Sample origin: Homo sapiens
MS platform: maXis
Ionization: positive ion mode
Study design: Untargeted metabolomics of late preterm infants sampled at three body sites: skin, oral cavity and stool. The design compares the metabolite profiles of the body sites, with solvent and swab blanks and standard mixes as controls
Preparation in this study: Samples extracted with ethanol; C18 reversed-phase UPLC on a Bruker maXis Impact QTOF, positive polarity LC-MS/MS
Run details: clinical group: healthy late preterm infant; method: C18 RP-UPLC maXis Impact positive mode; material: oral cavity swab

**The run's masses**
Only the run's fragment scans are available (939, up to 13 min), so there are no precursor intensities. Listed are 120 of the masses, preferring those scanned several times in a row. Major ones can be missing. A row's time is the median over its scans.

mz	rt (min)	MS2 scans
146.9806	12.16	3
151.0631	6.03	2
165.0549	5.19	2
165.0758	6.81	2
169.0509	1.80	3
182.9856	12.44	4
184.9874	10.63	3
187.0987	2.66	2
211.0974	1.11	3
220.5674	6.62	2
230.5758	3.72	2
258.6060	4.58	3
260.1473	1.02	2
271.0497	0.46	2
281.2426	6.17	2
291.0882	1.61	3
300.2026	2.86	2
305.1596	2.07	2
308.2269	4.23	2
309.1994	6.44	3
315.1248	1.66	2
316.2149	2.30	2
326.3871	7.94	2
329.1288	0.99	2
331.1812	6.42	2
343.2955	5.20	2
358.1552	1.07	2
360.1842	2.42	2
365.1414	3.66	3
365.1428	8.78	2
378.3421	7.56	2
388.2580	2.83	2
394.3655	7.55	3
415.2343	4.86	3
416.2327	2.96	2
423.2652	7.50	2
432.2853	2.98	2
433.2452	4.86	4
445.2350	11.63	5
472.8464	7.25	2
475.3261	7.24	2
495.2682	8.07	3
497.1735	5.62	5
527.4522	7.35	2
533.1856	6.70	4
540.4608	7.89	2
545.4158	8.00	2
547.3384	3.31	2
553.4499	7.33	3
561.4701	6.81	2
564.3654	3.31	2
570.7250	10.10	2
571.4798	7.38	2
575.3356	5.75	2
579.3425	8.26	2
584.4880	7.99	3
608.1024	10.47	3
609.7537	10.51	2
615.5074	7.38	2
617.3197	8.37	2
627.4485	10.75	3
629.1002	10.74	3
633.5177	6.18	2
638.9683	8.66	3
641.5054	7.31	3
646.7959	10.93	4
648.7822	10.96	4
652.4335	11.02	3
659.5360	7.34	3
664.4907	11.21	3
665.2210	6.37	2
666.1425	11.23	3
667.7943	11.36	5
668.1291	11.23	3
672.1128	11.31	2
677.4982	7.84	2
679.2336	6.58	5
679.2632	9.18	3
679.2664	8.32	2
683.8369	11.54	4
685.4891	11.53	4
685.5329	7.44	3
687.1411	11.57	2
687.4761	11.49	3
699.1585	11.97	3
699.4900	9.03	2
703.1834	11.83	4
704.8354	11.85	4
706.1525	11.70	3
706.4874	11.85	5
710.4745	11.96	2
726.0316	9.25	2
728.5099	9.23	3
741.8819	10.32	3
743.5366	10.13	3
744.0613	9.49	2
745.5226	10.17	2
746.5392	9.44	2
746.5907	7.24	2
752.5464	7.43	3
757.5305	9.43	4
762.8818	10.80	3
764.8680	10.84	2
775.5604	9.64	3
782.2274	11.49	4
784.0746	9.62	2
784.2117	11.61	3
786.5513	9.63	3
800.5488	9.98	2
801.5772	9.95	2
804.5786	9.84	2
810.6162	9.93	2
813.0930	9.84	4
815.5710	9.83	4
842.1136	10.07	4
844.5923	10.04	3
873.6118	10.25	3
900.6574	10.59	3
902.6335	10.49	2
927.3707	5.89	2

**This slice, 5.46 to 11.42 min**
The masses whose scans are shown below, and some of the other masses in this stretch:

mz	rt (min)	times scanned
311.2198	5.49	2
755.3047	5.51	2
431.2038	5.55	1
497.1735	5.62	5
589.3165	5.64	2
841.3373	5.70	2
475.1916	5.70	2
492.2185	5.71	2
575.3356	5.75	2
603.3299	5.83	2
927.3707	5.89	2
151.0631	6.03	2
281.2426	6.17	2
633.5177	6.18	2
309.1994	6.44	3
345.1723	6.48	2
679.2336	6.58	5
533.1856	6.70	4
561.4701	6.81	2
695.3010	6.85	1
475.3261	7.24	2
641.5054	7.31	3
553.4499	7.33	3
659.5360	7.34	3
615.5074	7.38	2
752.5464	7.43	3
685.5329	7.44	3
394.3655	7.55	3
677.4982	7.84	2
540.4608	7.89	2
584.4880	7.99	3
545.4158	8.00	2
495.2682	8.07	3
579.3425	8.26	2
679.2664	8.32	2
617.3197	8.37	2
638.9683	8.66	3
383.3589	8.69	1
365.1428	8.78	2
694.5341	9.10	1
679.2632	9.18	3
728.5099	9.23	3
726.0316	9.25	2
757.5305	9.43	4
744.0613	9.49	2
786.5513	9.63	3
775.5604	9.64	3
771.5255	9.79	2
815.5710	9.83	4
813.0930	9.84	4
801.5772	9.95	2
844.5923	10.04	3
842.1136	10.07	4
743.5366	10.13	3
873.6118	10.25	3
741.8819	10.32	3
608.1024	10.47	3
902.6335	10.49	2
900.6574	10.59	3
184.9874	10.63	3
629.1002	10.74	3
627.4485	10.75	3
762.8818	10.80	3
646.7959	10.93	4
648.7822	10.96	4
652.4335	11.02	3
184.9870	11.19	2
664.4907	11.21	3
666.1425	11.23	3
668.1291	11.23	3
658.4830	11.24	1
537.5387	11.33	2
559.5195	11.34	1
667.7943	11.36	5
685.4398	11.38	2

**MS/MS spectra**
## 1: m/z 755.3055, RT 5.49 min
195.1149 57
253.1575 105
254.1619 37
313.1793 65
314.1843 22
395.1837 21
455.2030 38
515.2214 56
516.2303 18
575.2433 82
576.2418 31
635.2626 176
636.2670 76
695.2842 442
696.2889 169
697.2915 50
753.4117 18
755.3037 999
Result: Ion formula probably C34H52NaO17+.
Annotated peaks:
- 455.2030 = C24H32NaO7+
- 515.2214 = C26H36NaO9+
- 575.2433 = C28H40NaO11+
- 695.2842 = C32H48NaO15+ loss of C2H4O2
- 755.3037 = precursor

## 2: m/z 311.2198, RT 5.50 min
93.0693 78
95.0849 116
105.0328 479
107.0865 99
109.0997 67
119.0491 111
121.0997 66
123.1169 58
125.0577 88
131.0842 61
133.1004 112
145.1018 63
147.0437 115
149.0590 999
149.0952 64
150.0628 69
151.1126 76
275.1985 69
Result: Ion formula C18H31O4+; adduct and structure open. A better scan would help confirm this.
Annotated peaks:
- 93.0693 = C7H9+
- 95.0849 = C7H11+
- 105.0328 = C7H5O+
- 107.0865 = C8H11+
- 109.0997 = C8H13+
- 119.0491 = C8H7O+
- 121.0997 = C9H13+
- 123.1169 = C9H15+
- 131.0842 = C10H11+
- 133.1004 = C10H13+
- 145.1018 = C11H13+
- 147.0437 = C9H7O2+
- 149.0590 = C9H9O2+
- 149.0952 = C10H13O+
- 151.1126 = C10H15O+
- 275.1985 = C18H27O2+ loss of 2 H2O

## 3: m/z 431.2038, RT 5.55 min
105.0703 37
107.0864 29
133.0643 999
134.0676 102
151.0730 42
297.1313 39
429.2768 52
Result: Likely formula C24H30O7 ([M+H]+, ion C24H31O7+). Class: Benzene and substituted derivatives.
Annotated peaks:
- 133.0643 = C9H9O+

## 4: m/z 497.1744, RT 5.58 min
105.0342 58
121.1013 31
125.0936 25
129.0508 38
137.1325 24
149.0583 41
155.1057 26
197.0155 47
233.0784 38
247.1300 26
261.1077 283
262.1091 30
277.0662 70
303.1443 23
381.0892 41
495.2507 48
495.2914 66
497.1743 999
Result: Likely formula C25H30O9 ([M+Na]+, ion C25H30NaO9+). Class: Benzene and substituted derivatives. A better scan would help confirm this.
Annotated peaks:
- 105.0342 = C7H5O+
- 121.1013 = C9H13+
- 125.0936 = C6H14NaO+
- 129.0508 = C4H10NaO3+
- 137.1325 = C10H17+
- 233.0784 = C11H14NaO4+
- 247.1300 = C13H20NaO3+
- 261.1077 = C13H18NaO4+
- 277.0662 = C12H14NaO6+
- 497.1743 = precursor

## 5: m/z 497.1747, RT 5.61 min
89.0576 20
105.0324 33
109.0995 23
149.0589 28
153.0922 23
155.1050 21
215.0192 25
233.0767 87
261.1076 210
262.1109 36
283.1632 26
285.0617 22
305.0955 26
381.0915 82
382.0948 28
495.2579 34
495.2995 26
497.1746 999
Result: Likely formula C25H30O9 ([M+Na]+, ion C25H30NaO9+). Class: Benzene and substituted derivatives. A better scan would help confirm this.
Annotated peaks:
- 153.0922 = C9H13O2+
- 155.1050 = C7H16NaO2+
- 215.0192 = C8H7O7+
- 233.0767 = C11H14NaO4+
- 261.1076 = C13H18NaO4+
- 381.0915 = C19H18NaO7+
- 497.1746 = precursor

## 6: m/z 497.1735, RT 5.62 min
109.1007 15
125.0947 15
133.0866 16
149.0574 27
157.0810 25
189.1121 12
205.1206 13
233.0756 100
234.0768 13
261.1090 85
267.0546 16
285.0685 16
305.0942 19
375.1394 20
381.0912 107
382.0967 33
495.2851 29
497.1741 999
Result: Likely formula C25H30O9 ([M+Na]+, ion C25H30NaO9+). Class: Benzene and substituted derivatives.
Annotated peaks:
- 133.0866 = C6H13O3+
- 149.0574 = C7H10NaO2+
- 189.1121 = C9H17O4+
- 261.1090 = C13H18NaO4+
- 375.1394 = C18H24NaO7+
- 381.0912 = C19H18NaO7+
- 497.1741 = precursor

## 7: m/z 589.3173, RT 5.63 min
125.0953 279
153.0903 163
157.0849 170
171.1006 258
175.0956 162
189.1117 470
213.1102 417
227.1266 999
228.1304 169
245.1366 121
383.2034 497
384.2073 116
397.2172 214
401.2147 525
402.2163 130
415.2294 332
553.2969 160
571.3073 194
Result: Ion formula probably C29H49O12+.
Annotated peaks:
- 125.0953 = C8H13O+
- 153.0903 = C9H13O2+
- 157.0849 = C8H13O3+
- 171.1006 = C9H15O3+
- 175.0956 = C8H15O4+
- 189.1117 = C9H17O4+
- 213.1102 = C11H17O4+
- 227.1266 = C12H19O4+
- 245.1366 = C12H21O5+
- 383.2034 = C20H31O7+
- 401.2147 = C20H33O8+
- 415.2294 = C21H35O8+
- 553.2969 = C29H45O10+ loss of 2 H2O
- 571.3073 = C29H47O11+ loss of H2O

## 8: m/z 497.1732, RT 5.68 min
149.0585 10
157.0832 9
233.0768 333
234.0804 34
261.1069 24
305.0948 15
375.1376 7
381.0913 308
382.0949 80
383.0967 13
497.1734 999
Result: Likely formula C25H30O9 ([M+Na]+, ion C25H30NaO9+). Class: Benzene and substituted derivatives. A better scan would help confirm this.
Annotated peaks:
- 233.0768 = C11H14NaO4+
- 381.0913 = C19H18NaO7+
- 497.1734 = precursor

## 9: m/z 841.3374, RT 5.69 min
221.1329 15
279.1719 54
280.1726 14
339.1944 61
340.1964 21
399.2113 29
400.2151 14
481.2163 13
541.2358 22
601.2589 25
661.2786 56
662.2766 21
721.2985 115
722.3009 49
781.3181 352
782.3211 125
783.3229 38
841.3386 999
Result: Mass differences fit C2H4O2 to 781.3181, C6H12O6 to 661.2786.

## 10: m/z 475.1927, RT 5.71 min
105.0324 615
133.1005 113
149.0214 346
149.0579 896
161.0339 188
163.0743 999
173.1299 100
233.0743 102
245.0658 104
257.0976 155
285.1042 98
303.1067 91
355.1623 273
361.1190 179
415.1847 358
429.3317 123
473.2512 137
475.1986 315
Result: Comes out with scan 4, and the two masses fit one molecule, C25H30O9, as [M+Na]+ there and [M+H]+ here. The ion is then C25H31O9+.

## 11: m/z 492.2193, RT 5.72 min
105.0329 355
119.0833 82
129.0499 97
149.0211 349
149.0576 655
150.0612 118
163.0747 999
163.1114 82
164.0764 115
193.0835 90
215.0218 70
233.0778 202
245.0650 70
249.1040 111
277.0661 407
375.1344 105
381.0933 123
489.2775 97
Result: Elutes with scan 4, and the two masses fit one molecule, C25H30O9, as [M+Na]+ there and [M+NH4]+ here. So this ion is probably C25H34NO9+.

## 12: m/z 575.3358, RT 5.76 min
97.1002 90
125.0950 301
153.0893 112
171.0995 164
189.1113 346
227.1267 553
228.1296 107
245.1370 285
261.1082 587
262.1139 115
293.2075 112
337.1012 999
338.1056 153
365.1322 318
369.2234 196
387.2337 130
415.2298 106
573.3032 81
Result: Ion formula probably C29H51O11+. Some main peaks are unassigned, so the spectrum may be mixed.

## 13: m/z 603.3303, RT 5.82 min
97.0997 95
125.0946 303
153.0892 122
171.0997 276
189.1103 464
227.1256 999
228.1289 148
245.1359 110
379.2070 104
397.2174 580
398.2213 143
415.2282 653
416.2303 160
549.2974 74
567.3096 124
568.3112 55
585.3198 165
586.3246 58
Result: Ion formula probably C30H49O12+. The selected precursor is its M+2 isotope peak.

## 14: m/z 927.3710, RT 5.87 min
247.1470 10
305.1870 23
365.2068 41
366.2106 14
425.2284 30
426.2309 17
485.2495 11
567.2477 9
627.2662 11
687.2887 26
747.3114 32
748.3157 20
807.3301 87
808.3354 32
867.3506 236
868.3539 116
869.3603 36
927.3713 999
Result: Mass differences fit C2H4O2 to 867.3506, C6H12O6 to 747.3114.

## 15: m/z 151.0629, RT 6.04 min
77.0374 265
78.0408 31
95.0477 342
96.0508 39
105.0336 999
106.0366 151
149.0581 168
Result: Likely formula C6H6N4O ([M+H]+, ion C6H7N4O+). A better scan would help confirm this.

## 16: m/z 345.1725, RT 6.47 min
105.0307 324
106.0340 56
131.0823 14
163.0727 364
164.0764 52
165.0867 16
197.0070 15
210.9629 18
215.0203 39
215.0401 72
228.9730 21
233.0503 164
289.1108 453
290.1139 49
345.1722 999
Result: Ion formula probably C20H25O5+. The call may need more than this one scan.

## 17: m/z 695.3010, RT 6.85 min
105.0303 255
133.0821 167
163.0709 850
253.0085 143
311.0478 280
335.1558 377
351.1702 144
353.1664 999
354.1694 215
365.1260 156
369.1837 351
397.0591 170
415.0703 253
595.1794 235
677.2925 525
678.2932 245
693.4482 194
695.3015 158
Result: Formula only (level 4): C35H40F2N6O7, [M+H]+.
Annotated peaks:
- 105.0303 = C2H5N2O3+
- 163.0709 = C5H11N2O4+
- 595.1794 = C28H25F2N6O7+
- 677.2925 = C35H39F2N6O6+ loss of H2O
- 695.3015 = precursor

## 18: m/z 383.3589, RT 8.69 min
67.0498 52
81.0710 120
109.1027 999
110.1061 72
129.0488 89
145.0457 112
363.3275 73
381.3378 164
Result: Low-mass fragments fit 109.1027 C8H13+, 81.0710 C6H9+.

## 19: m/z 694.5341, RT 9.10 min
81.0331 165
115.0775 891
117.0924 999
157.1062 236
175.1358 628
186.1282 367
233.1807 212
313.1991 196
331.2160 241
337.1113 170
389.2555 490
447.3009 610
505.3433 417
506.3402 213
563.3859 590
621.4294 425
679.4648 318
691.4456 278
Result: Low-mass fragments fit 115.0775 C6H11O2+.

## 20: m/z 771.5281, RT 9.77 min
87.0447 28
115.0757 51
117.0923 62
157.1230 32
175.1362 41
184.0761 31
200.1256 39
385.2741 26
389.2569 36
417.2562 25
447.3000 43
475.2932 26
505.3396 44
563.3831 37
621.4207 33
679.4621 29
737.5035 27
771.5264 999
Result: Low-mass fragments fit 87.0447 C4H7O2+.

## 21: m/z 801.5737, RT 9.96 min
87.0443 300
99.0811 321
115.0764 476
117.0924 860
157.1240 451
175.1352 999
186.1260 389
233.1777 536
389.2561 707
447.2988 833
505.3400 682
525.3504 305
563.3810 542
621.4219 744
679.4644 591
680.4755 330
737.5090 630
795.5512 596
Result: Low-mass fragments fit 87.0443 C4H7O2+.

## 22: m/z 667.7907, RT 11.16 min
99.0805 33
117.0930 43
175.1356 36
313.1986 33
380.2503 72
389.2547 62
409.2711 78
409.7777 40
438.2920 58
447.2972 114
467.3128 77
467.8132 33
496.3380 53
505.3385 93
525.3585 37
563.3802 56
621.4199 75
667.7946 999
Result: Low-mass fragments fit 117.0930 C6H13O2+.

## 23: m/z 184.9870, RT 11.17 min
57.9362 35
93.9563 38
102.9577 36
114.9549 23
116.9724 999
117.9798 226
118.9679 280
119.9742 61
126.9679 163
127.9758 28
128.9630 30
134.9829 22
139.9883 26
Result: Reads as inorganic or metal-containing ion.

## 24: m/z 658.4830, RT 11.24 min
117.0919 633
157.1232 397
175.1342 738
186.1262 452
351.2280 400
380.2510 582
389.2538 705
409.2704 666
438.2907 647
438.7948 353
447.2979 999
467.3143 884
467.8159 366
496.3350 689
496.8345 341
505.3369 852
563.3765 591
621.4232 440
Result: Not annotated.

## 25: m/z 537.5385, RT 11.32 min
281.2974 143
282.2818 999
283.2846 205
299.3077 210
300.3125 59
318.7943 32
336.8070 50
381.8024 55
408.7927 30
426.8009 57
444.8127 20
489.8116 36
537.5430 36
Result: Tentatively N-[2-(hexadecanoylamino)ethyl]hexadecanamide, CCCCCCCCCCCCCCCC(=O)NCCNC(=O)CCCCCCCCCCCCCCC or a related isomer (C34H68N2O2, [M+H]+). Class: Fatty Acyls.
Annotated peaks:
- 281.2974 = C18H37N2+
- 282.2818 = C18H36NO+
- 299.3077 = C18H39N2O+

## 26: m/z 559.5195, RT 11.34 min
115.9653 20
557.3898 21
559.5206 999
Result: Appears at about the same time as scan 25, and the two masses fit one molecule, C34H68N2O2, as [M+H]+ there and [M+Na]+ here. So this ion is probably C34H68N2NaO2+.

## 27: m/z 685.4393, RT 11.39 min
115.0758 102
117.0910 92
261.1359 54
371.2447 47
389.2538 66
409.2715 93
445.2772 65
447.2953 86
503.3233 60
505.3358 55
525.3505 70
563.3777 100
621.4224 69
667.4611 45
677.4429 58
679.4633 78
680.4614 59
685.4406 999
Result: Ion formula probably C42H63NaO4P+. This ion alone may not settle the call.

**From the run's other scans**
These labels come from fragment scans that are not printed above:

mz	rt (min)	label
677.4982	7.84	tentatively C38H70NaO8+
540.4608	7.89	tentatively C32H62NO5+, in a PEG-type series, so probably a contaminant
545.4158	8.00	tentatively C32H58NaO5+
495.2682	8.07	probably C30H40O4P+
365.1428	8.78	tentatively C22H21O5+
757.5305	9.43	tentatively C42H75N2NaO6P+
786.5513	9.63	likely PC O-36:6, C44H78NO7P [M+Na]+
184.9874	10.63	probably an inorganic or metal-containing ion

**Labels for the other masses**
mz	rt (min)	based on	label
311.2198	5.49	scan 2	probably C18H31O4+
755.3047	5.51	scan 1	tentatively C34H52NaO17+
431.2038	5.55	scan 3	probably C24H30O7 [M+H]+
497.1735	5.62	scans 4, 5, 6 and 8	probably C25H30O9 [M+Na]+
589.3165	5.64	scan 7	tentatively C29H49O12+
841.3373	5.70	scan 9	not assigned
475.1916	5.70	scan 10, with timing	probably [M+H]+ of the molecule that gives 497.1735 (C25H30O9)
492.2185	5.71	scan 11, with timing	probably [M+NH4]+ of the molecule that gives 497.1735 (C25H30O9)
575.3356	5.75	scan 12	tentatively C29H51O11+ (the spectrum may be mixed)
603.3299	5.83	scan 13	perhaps an isotope peak of C30H49O12+
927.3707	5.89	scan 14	not assigned
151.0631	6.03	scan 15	probably C6H6N4O [M+H]+
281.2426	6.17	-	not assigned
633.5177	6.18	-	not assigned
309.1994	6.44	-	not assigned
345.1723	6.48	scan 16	tentatively C20H25O5+
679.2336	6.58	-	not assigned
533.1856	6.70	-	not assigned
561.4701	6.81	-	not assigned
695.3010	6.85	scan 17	probably C35H40F2N6O7 [M+H]+
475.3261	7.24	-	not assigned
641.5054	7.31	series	probably a PEG-type polymer or detergent, in a series 44.026 Da apart in neutral mass
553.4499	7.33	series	probably a PEG-type polymer or detergent, in a series 44.026 Da apart in neutral mass
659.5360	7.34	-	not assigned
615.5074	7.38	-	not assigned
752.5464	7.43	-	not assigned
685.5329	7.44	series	probably a PEG-type polymer or detergent, in a series 44.026 Da apart in neutral mass
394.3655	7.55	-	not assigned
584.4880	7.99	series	probably a PEG-type polymer or detergent, in a series 44.026 Da apart in neutral mass
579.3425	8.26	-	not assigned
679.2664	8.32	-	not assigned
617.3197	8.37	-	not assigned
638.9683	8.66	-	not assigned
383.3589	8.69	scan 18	not assigned
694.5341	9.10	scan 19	not assigned
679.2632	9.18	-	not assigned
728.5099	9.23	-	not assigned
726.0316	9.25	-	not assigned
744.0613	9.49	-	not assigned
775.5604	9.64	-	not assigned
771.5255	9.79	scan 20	not assigned
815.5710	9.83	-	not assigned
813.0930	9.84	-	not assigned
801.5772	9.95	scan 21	not assigned
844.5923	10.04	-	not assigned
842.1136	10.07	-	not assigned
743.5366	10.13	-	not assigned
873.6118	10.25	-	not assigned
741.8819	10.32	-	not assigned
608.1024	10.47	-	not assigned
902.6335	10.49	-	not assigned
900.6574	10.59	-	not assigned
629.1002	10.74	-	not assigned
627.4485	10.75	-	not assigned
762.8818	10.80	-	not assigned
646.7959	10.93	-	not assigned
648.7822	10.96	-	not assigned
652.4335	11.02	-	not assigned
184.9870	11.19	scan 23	probably an inorganic or metal-containing ion
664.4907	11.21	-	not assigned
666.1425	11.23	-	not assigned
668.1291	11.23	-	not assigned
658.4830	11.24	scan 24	not assigned
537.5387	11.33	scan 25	tentatively N-[2-(hexadecanoylamino)ethyl]hexadecanamide or an isomer, C34H68N2O2 [M+H]+, usually a lab contaminant
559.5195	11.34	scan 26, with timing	probably [M+Na]+ of the molecule that gives 537.5387 (tentatively N-[2-(hexadecanoylamino)ethyl]hexadecanamide or an isomer), usually a lab contaminant
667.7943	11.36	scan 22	not assigned
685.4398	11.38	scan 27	tentatively C42H63NaO4P+

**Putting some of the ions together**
- At 5.62 min, 3 masses probably come from one molecule, C25H30O9: 497.1735 [M+Na]+, 475.1916 [M+H]+ and 492.2185 [M+NH4]+.
- At 11.33 min, 2 masses probably come from one molecule, tentatively N-[2-(hexadecanoylamino)ethyl]hexadecanamide or an isomer (C34H68N2O2), usually a lab contaminant: 537.5387 [M+H]+ and 559.5195 [M+Na]+.